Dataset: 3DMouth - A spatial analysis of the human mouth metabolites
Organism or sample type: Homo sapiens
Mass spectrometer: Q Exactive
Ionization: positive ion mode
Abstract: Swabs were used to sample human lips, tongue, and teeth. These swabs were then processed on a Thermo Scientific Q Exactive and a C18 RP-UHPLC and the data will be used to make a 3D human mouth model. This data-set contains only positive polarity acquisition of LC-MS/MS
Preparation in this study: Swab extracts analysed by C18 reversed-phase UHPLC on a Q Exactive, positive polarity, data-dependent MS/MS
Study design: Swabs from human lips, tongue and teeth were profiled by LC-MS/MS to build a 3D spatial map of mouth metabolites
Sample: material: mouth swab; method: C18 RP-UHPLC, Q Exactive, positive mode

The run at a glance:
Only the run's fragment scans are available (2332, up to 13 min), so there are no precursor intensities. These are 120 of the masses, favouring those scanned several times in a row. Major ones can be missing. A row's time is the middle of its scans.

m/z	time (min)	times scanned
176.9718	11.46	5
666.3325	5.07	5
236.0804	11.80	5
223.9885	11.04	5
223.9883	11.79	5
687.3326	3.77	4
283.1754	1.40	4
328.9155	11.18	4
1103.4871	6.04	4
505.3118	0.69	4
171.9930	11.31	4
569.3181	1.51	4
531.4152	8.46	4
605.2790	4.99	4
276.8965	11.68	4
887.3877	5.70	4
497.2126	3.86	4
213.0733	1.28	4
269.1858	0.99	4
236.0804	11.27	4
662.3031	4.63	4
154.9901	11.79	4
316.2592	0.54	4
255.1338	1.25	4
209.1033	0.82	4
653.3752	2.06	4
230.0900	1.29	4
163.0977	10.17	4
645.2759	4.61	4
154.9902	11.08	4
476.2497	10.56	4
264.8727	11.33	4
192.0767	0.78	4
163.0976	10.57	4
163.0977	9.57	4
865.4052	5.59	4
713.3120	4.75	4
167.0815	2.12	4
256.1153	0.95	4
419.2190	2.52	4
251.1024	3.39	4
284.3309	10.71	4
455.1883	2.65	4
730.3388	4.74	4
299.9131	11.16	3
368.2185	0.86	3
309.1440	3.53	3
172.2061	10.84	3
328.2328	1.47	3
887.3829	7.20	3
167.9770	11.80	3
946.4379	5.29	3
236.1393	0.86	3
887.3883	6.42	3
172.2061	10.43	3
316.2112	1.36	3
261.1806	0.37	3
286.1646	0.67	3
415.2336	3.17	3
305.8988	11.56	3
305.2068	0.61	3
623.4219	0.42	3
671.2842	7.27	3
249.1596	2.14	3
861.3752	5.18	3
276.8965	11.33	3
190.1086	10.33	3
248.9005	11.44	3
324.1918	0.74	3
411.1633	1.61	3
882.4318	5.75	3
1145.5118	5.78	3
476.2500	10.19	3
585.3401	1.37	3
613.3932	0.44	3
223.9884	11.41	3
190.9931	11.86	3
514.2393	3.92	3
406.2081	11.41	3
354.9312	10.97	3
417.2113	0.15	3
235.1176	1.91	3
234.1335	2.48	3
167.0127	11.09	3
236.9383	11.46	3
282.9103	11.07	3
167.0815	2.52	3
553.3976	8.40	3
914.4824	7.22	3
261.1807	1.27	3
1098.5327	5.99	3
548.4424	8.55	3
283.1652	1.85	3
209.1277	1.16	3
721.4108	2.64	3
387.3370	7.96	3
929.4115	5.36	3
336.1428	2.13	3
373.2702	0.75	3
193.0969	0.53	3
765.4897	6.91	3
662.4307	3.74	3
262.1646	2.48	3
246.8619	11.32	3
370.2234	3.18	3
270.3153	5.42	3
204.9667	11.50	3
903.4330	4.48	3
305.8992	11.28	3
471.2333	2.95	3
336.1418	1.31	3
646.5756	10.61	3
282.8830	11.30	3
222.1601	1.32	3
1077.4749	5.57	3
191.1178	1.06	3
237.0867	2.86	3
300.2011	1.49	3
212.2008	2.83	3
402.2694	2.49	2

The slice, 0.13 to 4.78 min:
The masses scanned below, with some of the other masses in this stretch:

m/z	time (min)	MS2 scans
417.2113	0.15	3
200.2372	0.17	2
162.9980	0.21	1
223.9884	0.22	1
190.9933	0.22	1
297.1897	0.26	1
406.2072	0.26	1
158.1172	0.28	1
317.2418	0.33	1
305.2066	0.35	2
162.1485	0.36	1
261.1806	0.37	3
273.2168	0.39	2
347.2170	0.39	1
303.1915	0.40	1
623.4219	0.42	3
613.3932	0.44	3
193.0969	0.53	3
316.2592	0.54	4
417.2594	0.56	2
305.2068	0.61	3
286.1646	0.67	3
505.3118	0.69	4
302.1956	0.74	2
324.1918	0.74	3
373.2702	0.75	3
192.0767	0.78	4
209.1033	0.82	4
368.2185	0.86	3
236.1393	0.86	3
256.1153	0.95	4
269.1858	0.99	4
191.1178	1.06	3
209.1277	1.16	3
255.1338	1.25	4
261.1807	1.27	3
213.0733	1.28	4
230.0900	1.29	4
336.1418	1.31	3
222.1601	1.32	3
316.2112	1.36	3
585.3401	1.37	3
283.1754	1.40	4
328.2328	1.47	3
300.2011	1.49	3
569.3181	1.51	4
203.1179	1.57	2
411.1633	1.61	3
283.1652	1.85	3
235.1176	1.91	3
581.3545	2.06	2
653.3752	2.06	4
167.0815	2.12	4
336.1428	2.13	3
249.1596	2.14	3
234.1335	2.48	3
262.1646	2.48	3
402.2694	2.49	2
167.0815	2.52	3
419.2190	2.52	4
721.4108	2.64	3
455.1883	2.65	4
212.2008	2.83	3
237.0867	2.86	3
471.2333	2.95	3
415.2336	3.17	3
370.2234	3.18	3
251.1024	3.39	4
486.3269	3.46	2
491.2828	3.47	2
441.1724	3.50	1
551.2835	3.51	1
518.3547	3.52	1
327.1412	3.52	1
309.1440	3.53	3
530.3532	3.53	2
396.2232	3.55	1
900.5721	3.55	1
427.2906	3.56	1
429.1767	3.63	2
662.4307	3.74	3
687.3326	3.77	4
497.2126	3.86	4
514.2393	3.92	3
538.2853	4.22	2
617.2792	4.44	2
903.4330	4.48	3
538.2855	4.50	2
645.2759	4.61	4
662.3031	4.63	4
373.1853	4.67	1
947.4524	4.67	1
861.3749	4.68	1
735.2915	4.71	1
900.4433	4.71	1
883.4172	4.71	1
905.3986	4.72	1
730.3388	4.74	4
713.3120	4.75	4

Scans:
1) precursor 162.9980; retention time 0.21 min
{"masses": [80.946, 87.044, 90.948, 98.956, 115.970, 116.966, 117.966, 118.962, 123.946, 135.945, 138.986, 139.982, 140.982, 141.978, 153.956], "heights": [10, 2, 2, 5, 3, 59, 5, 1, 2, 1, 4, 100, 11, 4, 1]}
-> Likely inorganic or metal-containing ion. Confidence 0.80.

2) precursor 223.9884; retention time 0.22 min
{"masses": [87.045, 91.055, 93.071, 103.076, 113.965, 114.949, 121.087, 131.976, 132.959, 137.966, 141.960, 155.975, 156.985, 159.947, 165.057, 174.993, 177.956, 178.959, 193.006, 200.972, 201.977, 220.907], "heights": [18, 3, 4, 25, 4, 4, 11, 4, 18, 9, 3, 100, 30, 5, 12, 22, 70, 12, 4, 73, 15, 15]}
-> Likely inorganic or metal-containing ion. Confidence 0.80.

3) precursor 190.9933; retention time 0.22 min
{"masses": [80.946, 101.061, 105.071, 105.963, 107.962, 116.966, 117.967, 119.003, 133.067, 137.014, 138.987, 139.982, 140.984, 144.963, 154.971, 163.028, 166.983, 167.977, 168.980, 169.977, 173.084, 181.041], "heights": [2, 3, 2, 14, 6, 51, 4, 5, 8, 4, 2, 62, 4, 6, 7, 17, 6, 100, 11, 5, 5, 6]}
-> Likely inorganic or metal-containing ion. Confidence 0.80.

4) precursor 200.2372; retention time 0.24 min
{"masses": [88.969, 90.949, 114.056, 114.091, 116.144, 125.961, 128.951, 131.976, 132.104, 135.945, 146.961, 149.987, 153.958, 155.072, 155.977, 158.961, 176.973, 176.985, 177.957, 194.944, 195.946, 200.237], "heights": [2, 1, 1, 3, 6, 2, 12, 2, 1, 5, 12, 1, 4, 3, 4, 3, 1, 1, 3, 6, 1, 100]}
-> Tentative composition C13H30N+. This scan alone may not settle the call.

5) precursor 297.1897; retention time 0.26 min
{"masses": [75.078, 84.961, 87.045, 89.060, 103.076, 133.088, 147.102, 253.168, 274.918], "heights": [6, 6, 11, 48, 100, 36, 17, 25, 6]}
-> C13H29O7+; most likely C13H28O7 as [M+H]+. No structure assigned. This scan alone may not settle the call. Confidence 0.85.
Ranked candidates for C13H28O7 [M+H]+: hexaethylene glycol monomethyl ether, COCCOCCOCCOCCOCCOCCO (0.38) | something else (0.62)
Peak assignments: m/z 87.045 C4H7O2+ | m/z 89.060 C4H9O2+ | m/z 103.076 C5H11O2+ loss of C8H18O5 | m/z 133.088 C6H13O3+ loss of C7H16O4 | m/z 147.102 C7H15O3+ loss of C6H14O4

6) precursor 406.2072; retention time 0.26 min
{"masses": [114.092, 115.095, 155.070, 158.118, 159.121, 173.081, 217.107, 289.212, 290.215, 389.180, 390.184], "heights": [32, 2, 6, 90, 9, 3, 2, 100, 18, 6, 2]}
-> Composition C18H32NO9+; not identified further. This scan alone may not settle the call. Confidence 0.97.
Peak assignments: m/z 158.118 C8H16NO2+ | m/z 389.180 C18H29O9+ loss of NH3

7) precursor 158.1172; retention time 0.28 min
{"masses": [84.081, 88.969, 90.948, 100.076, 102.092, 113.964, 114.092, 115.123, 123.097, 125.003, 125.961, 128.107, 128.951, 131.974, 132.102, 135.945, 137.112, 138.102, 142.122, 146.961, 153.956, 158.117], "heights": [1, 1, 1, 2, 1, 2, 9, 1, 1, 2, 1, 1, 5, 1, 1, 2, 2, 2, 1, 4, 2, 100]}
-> C8H16NO2+; most likely C8H15NO2 as [M+H]+. No structure assigned.

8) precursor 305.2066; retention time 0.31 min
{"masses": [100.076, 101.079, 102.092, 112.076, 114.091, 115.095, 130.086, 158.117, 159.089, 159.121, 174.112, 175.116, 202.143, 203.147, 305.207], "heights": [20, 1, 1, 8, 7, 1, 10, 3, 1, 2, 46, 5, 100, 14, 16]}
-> Tentative formulas, best first: C14H29N2O5+, score 0.57. The first would be C14H28N2O5 as [M+H]+. Under C14H29N2O5+: fragment formulas: 202.143 C10H20NO3+, 174.112 C8H16NO3+, 130.086 C6H12NO2+, 114.091 C6H12NO+, 112.076 C6H10NO+, 100.076 C5H10NO+.

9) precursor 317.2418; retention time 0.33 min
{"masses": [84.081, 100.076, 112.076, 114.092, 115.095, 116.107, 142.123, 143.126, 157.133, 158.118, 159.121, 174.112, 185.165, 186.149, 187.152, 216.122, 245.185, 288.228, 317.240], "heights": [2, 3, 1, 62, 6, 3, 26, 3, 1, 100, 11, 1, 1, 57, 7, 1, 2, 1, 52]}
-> Tentative formulas, best first: C16H33N2O4+, score 0.35.

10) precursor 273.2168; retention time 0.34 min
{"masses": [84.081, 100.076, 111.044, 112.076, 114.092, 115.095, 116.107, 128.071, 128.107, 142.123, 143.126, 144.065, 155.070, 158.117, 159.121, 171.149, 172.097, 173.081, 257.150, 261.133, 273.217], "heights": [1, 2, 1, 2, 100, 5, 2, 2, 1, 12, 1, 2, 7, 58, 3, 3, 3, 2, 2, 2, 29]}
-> Tentative formulas, best first: C14H29N2O3+, score 0.31.

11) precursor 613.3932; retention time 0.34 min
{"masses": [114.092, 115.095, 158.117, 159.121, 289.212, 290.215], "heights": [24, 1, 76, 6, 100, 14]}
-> Unknown.

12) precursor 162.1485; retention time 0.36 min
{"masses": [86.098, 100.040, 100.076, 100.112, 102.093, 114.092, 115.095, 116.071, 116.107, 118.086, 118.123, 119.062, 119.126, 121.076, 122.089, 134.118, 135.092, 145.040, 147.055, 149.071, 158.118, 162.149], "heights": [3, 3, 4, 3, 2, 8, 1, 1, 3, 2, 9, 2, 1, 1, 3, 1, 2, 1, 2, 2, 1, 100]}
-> Tentatively diethyl-bis(2-hydroxyethyl)azanium, CC[N+](CC)(CCO)CCO (C8H20NO2, [M]+). This scan alone may not settle the call. Confidence 0.51.
Ranked candidates for C8H20NO2 [M]+: diethyl-bis(2-hydroxyethyl)azanium, CC[N+](CC)(CCO)CCO (0.51) | something else (0.49)
Peak assignments: m/z 86.098 C5H12N+ loss of C3H8O2 | m/z 100.076 C5H10NO+ | m/z 100.112 C6H14N+ loss of C2H6O2 | m/z 102.093 C5H12NO+ loss of C3H8O | m/z 114.092 C6H12NO+ | m/z 116.107 C6H14NO+ loss of C2H6O | m/z 118.086 C5H12NO2+ loss of C3H8 | m/z 118.123 C6H16NO+ loss of C2H4O | m/z 134.118 C6H16NO2+ loss of C2H4 | m/z 162.149 C8H20NO2+ (precursor)

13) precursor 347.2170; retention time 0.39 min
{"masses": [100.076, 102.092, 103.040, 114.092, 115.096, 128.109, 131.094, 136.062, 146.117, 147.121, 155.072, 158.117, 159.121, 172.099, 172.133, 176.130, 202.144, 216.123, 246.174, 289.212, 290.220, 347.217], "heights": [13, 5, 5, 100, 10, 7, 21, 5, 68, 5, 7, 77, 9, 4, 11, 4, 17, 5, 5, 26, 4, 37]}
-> Low-mass fragments fit 128.109 C7H14NO+. Tentative formulas, best first: C16H31N2O6+, score 0.31.

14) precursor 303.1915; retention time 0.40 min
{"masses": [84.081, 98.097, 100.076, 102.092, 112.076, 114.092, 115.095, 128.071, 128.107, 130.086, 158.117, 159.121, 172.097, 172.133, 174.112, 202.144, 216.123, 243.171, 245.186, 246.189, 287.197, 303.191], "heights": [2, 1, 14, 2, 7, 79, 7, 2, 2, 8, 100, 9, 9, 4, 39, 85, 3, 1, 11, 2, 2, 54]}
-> Tentative formulas, best first: C14H27N2O5+, score 0.28.

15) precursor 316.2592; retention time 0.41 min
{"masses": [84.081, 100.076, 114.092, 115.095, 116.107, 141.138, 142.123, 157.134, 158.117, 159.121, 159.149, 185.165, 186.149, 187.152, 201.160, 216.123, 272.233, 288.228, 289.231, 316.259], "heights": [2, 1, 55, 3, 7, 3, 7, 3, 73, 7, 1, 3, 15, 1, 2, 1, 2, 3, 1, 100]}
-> Tentative formulas, best first: C16H34N3O3+, score 0.49.

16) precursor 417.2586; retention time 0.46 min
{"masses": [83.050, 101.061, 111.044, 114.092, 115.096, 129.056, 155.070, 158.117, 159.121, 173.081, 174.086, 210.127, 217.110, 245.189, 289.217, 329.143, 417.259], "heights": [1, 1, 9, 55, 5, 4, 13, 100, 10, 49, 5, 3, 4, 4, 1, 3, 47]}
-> Tentative formulas, best first: C20H37N2O7+, score 0.32.

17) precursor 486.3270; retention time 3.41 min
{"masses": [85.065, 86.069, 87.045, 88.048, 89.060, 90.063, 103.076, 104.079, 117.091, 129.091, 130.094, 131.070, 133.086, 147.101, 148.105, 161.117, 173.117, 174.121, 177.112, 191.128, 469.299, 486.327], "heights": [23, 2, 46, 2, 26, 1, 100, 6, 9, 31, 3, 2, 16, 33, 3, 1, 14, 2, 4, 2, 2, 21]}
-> Tentatively C=CCOCCOCCOCCOCCOCCOCCOCCOCCOCCOC (C22H44O10, [M+NH4]+). Confidence 0.61. Likely class: Organooxygen compounds.
Ranked candidates for C22H44O10 [M+NH4]+: C=CCOCCOCCOCCOCCOCCOCCOCCOCCOCCOC (0.61) | something else (0.39)
Peak assignments: m/z 85.065 C5H9O+ | m/z 87.045 C4H7O2+ | m/z 89.060 C4H9O2+ | m/z 103.076 C5H11O2+ | m/z 117.091 C6H13O2+ | m/z 129.091 C7H13O2+ | m/z 133.086 C6H13O3+ | m/z 147.101 C7H15O3+ | m/z 173.117 C9H17O3+ | m/z 177.112 C8H17O4+ | m/z 486.327 C22H48NO10+ (precursor)

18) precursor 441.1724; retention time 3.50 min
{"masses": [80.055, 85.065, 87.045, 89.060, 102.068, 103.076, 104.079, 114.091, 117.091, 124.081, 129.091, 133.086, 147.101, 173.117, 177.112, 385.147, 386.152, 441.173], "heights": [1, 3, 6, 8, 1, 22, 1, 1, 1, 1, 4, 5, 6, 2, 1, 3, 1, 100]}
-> C19H30NaO10+; most likely C19H30O10 as [M+Na]+. No structure assigned. This ion alone may not settle the call. Confidence 0.71.
Peak assignments: m/z 85.065 C5H9O+ | m/z 87.045 C4H7O2+ | m/z 89.060 C4H9O2+ | m/z 103.076 C5H11O2+ | m/z 117.091 C6H13O2+ | m/z 129.091 C7H13O2+ | m/z 133.086 C6H13O3+ | m/z 147.101 C7H15O3+ | m/z 173.117 C9H17O3+ | m/z 177.112 C8H17O4+ | m/z 441.173 C19H30NaO10+ (precursor)

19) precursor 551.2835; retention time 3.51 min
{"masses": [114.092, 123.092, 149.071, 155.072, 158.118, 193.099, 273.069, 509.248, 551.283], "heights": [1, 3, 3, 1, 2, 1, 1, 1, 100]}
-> Composition C24H48KO11+; not identified further. This ion alone may not settle the call.

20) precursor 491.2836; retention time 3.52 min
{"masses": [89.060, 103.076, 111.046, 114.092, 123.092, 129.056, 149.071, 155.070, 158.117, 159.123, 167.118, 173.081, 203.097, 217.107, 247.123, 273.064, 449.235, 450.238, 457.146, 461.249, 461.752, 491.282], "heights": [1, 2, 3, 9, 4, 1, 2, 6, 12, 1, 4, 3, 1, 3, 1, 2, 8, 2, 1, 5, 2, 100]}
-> Appears at about the same time as scan 17, and together they fit one molecule, C22H44O10, as [M+NH4]+ there and [M+Na]+ here. That would make the ion C22H44NaO10+.

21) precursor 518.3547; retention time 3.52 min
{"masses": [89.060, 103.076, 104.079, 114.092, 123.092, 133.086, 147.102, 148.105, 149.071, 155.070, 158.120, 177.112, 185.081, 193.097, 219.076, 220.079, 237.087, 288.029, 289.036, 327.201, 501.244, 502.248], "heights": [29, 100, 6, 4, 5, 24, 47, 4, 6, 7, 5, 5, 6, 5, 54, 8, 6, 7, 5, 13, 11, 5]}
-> Tentative composition C23H52NO11+. Confidence 0.76.
Peak assignments: m/z 89.060 C4H9O2+ | m/z 103.076 C5H11O2+ | m/z 133.086 C6H13O3+ | m/z 147.102 C7H15O3+ | m/z 177.112 C8H17O4+ | m/z 185.081 C9H13O4+ | m/z 327.201 C14H31O8+ loss of C9H21NO3

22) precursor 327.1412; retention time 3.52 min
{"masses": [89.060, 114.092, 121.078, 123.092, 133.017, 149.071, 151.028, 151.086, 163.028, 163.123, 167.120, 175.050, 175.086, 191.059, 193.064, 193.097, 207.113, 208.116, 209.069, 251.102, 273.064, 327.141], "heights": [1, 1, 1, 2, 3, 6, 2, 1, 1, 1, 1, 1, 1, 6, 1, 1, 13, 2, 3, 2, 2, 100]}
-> Composition C14H24NaO7+; not identified further. This ion alone may not settle the call.

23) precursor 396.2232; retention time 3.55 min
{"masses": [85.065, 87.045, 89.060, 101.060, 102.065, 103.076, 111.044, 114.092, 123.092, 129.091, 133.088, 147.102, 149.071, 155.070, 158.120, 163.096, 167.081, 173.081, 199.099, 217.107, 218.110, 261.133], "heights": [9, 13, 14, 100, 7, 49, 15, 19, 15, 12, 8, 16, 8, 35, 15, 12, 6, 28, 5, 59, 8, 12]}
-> Tentative composition C17H34NO9+. This ion alone may not settle the call. Confidence 0.75.
Peak assignments: m/z 85.065 C5H9O+ | m/z 87.045 C4H7O2+ | m/z 89.060 C4H9O2+ | m/z 101.060 C5H9O2+ | m/z 103.076 C5H11O2+ | m/z 111.044 C6H7O2+ | m/z 129.091 C7H13O2+ | m/z 133.088 C6H13O3+ | m/z 147.102 C7H15O3+ | m/z 163.096 C7H15O4+ | m/z 173.081 C8H13O4+ | m/z 217.107 C10H17O5+ loss of C7H17NO4 | m/z 261.133 C12H21O6+ loss of C5H13NO3

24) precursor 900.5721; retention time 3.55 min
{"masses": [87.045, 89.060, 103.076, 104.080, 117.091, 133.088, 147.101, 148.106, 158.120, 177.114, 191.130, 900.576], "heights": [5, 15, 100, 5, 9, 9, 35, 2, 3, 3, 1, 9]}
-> C40H86NO20+; most likely C40H82O20 as [M+NH4]+. No structure assigned. Confidence 0.80.
Ranked candidates for C40H82O20 [M+NH4]+: COCCOCCOCCOCCOCCOCCOCCOCCOCCOCCOCCOCCOCCOCCOCCOCCOCCOCCOCCOC (in silico) (0.17) | something else (0.83)
Peak assignments: m/z 87.045 C4H7O2+ | m/z 89.060 C4H9O2+ | m/z 103.076 C5H11O2+ | m/z 117.091 C6H13O2+ | m/z 133.088 C6H13O3+ | m/z 147.101 C7H15O3+ | m/z 900.576 C40H86NO20+ (precursor)

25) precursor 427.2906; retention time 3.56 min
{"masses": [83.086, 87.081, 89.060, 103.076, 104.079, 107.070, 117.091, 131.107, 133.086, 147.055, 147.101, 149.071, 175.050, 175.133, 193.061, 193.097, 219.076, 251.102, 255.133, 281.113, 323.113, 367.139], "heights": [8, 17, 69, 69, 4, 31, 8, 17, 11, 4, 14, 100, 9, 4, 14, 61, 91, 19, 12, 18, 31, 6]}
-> Tentative composition C20H43O9+. Some main peaks are unassigned, so the spectrum may be mixed.

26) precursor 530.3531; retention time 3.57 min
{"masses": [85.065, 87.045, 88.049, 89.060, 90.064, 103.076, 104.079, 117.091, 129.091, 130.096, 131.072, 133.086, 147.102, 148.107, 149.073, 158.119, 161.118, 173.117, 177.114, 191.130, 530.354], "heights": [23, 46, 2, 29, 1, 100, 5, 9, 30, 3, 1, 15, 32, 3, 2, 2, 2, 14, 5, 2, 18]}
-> Tentatively C=CCOCCOCCOCCOCCOCCOCCOCCOCCOCCOCCOC (C24H48O11, [M+NH4]+). Confidence 0.53.
Ranked candidates for C24H48O11 [M+NH4]+: C=CCOCCOCCOCCOCCOCCOCCOCCOCCOCCOCCOC (0.53) | C=COCCCOCCOCCOCCOCCOCCOCCOCCOCCOCCOC (0.03) | something else (0.44)
Peak assignments: m/z 85.065 C5H9O+ | m/z 87.045 C4H7O2+ | m/z 89.060 C4H9O2+ | m/z 103.076 C5H11O2+ | m/z 117.091 C6H13O2+ | m/z 129.091 C7H13O2+ | m/z 133.086 C6H13O3+ | m/z 147.102 C7H15O3+ | m/z 173.117 C9H17O3+ | m/z 530.354 C24H52NO11+ (precursor)

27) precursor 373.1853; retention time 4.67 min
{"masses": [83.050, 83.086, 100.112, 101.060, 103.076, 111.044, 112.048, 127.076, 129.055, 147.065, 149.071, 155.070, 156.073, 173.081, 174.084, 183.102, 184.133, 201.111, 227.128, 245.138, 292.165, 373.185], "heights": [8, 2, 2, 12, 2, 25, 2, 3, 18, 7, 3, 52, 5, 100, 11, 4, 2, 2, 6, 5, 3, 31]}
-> C18H29O8+; most likely C18H28O8 as [M+H]+. No structure assigned. Confidence 0.86.
Ranked candidates for C18H28O8 [M+H]+: O=C1CCCCC(=O)OCCOC(=O)CCCCC(=O)OCCCCO1 (in silico) (0.12) | O=C1CCCCC(=O)OCCCCOC(=O)CCC(=O)OCCCCO1 (in silico) (0.03) | something else (0.85)
Peak assignments: m/z 83.050 C5H7O+ | m/z 101.060 C5H9O2+ | m/z 111.044 C6H7O2+ | m/z 129.055 C6H9O3+ | m/z 147.065 C6H11O4+ | m/z 173.081 C8H13O4+ | m/z 183.102 C10H15O3+ loss of C8H14O5 | m/z 227.128 C12H19O4+ loss of C6H10O4 | m/z 245.138 C12H21O5+ loss of C6H8O3 | m/z 373.185 C18H29O8+ (precursor)

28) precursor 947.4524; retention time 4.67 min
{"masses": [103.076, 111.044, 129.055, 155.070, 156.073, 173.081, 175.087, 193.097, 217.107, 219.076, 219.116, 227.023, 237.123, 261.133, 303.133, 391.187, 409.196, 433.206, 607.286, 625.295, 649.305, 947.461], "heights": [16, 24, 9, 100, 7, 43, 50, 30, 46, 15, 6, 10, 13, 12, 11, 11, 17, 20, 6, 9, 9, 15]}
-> Not annotated.

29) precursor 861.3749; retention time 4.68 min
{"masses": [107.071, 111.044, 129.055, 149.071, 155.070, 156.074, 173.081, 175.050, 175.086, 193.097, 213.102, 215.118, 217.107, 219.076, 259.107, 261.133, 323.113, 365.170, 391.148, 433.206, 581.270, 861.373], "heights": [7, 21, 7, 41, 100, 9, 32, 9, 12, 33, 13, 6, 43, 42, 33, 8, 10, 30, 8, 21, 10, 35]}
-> Low-mass fragments fit 107.071 C4H11O3+.

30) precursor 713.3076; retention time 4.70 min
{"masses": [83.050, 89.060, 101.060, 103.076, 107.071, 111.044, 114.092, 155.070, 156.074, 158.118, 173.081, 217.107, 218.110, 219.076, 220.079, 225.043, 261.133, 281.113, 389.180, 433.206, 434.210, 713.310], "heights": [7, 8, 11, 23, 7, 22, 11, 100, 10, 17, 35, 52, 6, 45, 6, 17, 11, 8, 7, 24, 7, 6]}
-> Low-mass fragments fit 107.071 C4H11O3+, 89.060 C4H9O2+.

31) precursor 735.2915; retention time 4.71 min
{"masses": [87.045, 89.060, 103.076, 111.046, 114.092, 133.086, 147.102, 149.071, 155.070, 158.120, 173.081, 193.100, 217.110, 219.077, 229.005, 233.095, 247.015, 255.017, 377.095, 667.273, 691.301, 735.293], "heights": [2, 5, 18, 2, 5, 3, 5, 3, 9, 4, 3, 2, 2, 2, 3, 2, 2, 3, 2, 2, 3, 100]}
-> Neutral losses: CO2 to 691.301. Low-mass fragments fit 111.046 C6H7O2+, 89.060 C4H9O2+, 87.045 C4H7O2+. Commonly read as 89.060 (polyethylene glycol unit), though other structures fit.

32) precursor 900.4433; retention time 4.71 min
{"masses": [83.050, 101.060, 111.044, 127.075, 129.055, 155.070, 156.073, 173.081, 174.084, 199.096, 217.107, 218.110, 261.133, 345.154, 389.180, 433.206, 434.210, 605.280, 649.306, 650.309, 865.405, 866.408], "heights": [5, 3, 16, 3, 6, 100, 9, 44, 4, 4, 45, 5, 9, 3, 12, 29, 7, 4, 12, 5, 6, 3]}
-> C40H70NO21+; most likely C40H66O21 as [M+NH4]+. No structure assigned. Confidence 0.85.
Peak assignments: m/z 83.050 C5H7O+ | m/z 111.044 C6H7O2+ | m/z 129.055 C6H9O3+ | m/z 173.081 C8H13O4+ | m/z 217.107 C10H17O5+ | m/z 261.133 C12H21O6+ | m/z 389.180 C18H29O9+ | m/z 649.306 C30H49O15+ | m/z 865.405 C40H65O20+ loss of H2O + NH3

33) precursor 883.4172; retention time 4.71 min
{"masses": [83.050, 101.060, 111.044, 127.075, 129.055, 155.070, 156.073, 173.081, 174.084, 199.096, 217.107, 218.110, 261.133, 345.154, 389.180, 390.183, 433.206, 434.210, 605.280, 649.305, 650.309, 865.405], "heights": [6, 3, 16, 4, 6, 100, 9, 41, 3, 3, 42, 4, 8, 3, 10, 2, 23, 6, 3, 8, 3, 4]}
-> Comes out with scan 32, and the two masses fit one molecule, C40H66O21, as [M+NH4]+ there and [M+H]+ here. That would make the ion C40H67O21+.
Peak assignments: m/z 83.050 C5H7O+ | m/z 111.044 C6H7O2+ | m/z 129.055 C6H9O3+ | m/z 173.081 C8H13O4+ | m/z 217.107 C10H17O5+ | m/z 261.133 C12H21O6+ | m/z 389.180 C18H29O9+ | m/z 649.305 C30H49O15+

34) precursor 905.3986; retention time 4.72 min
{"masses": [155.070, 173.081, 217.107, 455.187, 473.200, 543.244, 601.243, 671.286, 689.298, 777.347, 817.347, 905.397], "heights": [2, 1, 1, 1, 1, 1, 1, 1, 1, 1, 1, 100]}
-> Elutes with scan 32, and together they fit one molecule, C40H66O21, as [M+NH4]+ there and [M+Na]+ here. The ion is then C40H66NaO21+.
Peak assignments: m/z 173.081 C8H13O4+ | m/z 601.243 C26H42NaO14+ | m/z 905.397 C40H66NaO21+ (precursor)

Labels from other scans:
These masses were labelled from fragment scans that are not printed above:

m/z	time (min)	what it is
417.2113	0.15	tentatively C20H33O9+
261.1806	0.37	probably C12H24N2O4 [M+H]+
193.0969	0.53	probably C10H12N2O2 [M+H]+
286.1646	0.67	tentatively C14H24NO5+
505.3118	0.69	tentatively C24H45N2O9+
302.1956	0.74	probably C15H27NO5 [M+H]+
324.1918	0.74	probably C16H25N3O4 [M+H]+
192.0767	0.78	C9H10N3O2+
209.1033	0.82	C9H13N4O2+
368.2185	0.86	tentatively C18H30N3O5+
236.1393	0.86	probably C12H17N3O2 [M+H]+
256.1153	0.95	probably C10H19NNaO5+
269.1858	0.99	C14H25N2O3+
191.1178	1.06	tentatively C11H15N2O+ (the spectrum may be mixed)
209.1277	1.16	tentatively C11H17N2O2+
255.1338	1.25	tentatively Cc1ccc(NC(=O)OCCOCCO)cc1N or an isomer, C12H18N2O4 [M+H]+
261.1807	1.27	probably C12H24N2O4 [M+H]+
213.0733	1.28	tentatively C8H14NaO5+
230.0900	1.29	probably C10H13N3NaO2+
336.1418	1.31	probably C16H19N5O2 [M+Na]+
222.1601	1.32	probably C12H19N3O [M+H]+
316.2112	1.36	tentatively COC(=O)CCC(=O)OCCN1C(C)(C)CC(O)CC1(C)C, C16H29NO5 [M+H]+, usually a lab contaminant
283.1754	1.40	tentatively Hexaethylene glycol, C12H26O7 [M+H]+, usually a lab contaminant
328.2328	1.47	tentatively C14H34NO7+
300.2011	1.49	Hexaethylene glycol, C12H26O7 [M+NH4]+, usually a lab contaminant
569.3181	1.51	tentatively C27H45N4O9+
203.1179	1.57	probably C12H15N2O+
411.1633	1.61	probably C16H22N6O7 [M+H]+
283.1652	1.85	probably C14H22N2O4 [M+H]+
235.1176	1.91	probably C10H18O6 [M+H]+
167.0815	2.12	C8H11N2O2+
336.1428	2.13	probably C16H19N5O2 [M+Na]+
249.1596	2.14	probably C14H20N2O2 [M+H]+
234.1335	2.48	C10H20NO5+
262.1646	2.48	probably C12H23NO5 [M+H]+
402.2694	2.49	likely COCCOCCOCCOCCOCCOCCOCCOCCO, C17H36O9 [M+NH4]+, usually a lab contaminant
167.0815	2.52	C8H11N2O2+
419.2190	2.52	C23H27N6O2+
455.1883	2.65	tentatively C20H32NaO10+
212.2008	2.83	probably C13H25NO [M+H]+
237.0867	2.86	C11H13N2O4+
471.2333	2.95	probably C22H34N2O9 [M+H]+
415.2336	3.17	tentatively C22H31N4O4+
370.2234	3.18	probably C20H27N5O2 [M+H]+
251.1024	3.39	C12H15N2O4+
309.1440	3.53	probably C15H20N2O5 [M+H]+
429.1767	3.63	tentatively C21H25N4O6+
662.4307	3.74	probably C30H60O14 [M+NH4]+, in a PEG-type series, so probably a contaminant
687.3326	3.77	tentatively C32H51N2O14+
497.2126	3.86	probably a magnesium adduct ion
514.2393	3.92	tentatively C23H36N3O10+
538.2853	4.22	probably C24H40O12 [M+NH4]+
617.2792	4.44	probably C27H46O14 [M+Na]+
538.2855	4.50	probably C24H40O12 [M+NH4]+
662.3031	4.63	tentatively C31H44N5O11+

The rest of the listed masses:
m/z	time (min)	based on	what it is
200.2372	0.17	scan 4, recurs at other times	tentatively C13H30N+ (perhaps background, or a peak's tail)
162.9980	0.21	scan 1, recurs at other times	probably an inorganic or metal-containing ion (perhaps background, or a peak's tail)
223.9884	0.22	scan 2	probably an inorganic or metal-containing ion
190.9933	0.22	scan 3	probably an inorganic or metal-containing ion
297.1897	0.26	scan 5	probably C13H28O7 [M+H]+
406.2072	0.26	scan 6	probably C18H32NO9+
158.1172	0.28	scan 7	probably C8H15NO2 [M+H]+
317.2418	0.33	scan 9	not assigned
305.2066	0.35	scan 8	not assigned
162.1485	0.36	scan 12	tentatively diethyl-bis(2-hydroxyethyl)azanium, C8H20NO2 [M]+
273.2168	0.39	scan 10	not assigned
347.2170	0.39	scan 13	not assigned
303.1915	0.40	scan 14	not assigned
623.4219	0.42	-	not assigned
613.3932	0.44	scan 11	not assigned
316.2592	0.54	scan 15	not assigned
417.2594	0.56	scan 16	not assigned
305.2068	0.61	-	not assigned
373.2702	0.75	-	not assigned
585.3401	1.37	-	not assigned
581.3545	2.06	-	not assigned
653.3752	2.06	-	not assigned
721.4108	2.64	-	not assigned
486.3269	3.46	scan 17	tentatively C=CCOCCOCCOCCOCCOCCOCCOCCOCCOCCOC, C22H44O10 [M+NH4]+, usually a lab contaminant
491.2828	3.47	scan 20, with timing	probably [M+Na]+ of the molecule that gives 486.3269 (tentatively C=CCOCCOCCOCCOCCOCCOCCOCCOCCOCCOC), usually a lab contaminant
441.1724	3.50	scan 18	probably C19H30O10 [M+Na]+
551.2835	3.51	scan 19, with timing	probably [M+K]+ of the molecule that gives 530.3532 (tentatively C=CCOCCOCCOCCOCCOCCOCCOCCOCCOCCOCCOC), usually a lab contaminant
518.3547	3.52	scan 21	tentatively C23H52NO11+
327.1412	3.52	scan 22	probably C14H24NaO7+
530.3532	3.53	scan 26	tentatively C=CCOCCOCCOCCOCCOCCOCCOCCOCCOCCOCCOC, C24H48O11 [M+NH4]+, usually a lab contaminant
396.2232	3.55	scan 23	tentatively C17H34NO9+
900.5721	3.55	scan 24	probably C40H82O20 [M+NH4]+
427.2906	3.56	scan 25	tentatively C20H43O9+ (the spectrum may be mixed)
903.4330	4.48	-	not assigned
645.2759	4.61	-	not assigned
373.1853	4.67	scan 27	probably C18H28O8 [M+H]+
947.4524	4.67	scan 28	not assigned
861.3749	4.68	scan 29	not assigned
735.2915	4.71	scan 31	not assigned
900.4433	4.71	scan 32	probably C40H66O21 [M+NH4]+
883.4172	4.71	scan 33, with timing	probably [M+H]+ of the molecule that gives 900.4433 (C40H66O21)
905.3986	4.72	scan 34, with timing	probably [M+Na]+ of the molecule that gives 900.4433 (C40H66O21)
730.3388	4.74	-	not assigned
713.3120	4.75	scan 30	not assigned

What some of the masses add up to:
- At 3.46 min, 2 masses probably come from one molecule, tentatively C=CCOCCOCCOCCOCCOCCOCCOCCOCCOCCOC (C22H44O10), usually a lab contaminant: 486.3269 [M+NH4]+ and 491.2828 [M+Na]+.
- At 3.53 min, 2 masses probably come from one molecule, tentatively C=CCOCCOCCOCCOCCOCCOCCOCCOCCOCCOCCOC (C24H48O11), usually a lab contaminant: 530.3532 [M+NH4]+ and 551.2835 [M+K]+.
- At 4.71 min, 3 masses probably come from one molecule, C40H66O21: 900.4433 [M+NH4]+, 883.4172 [M+H]+ and 905.3986 [M+Na]+.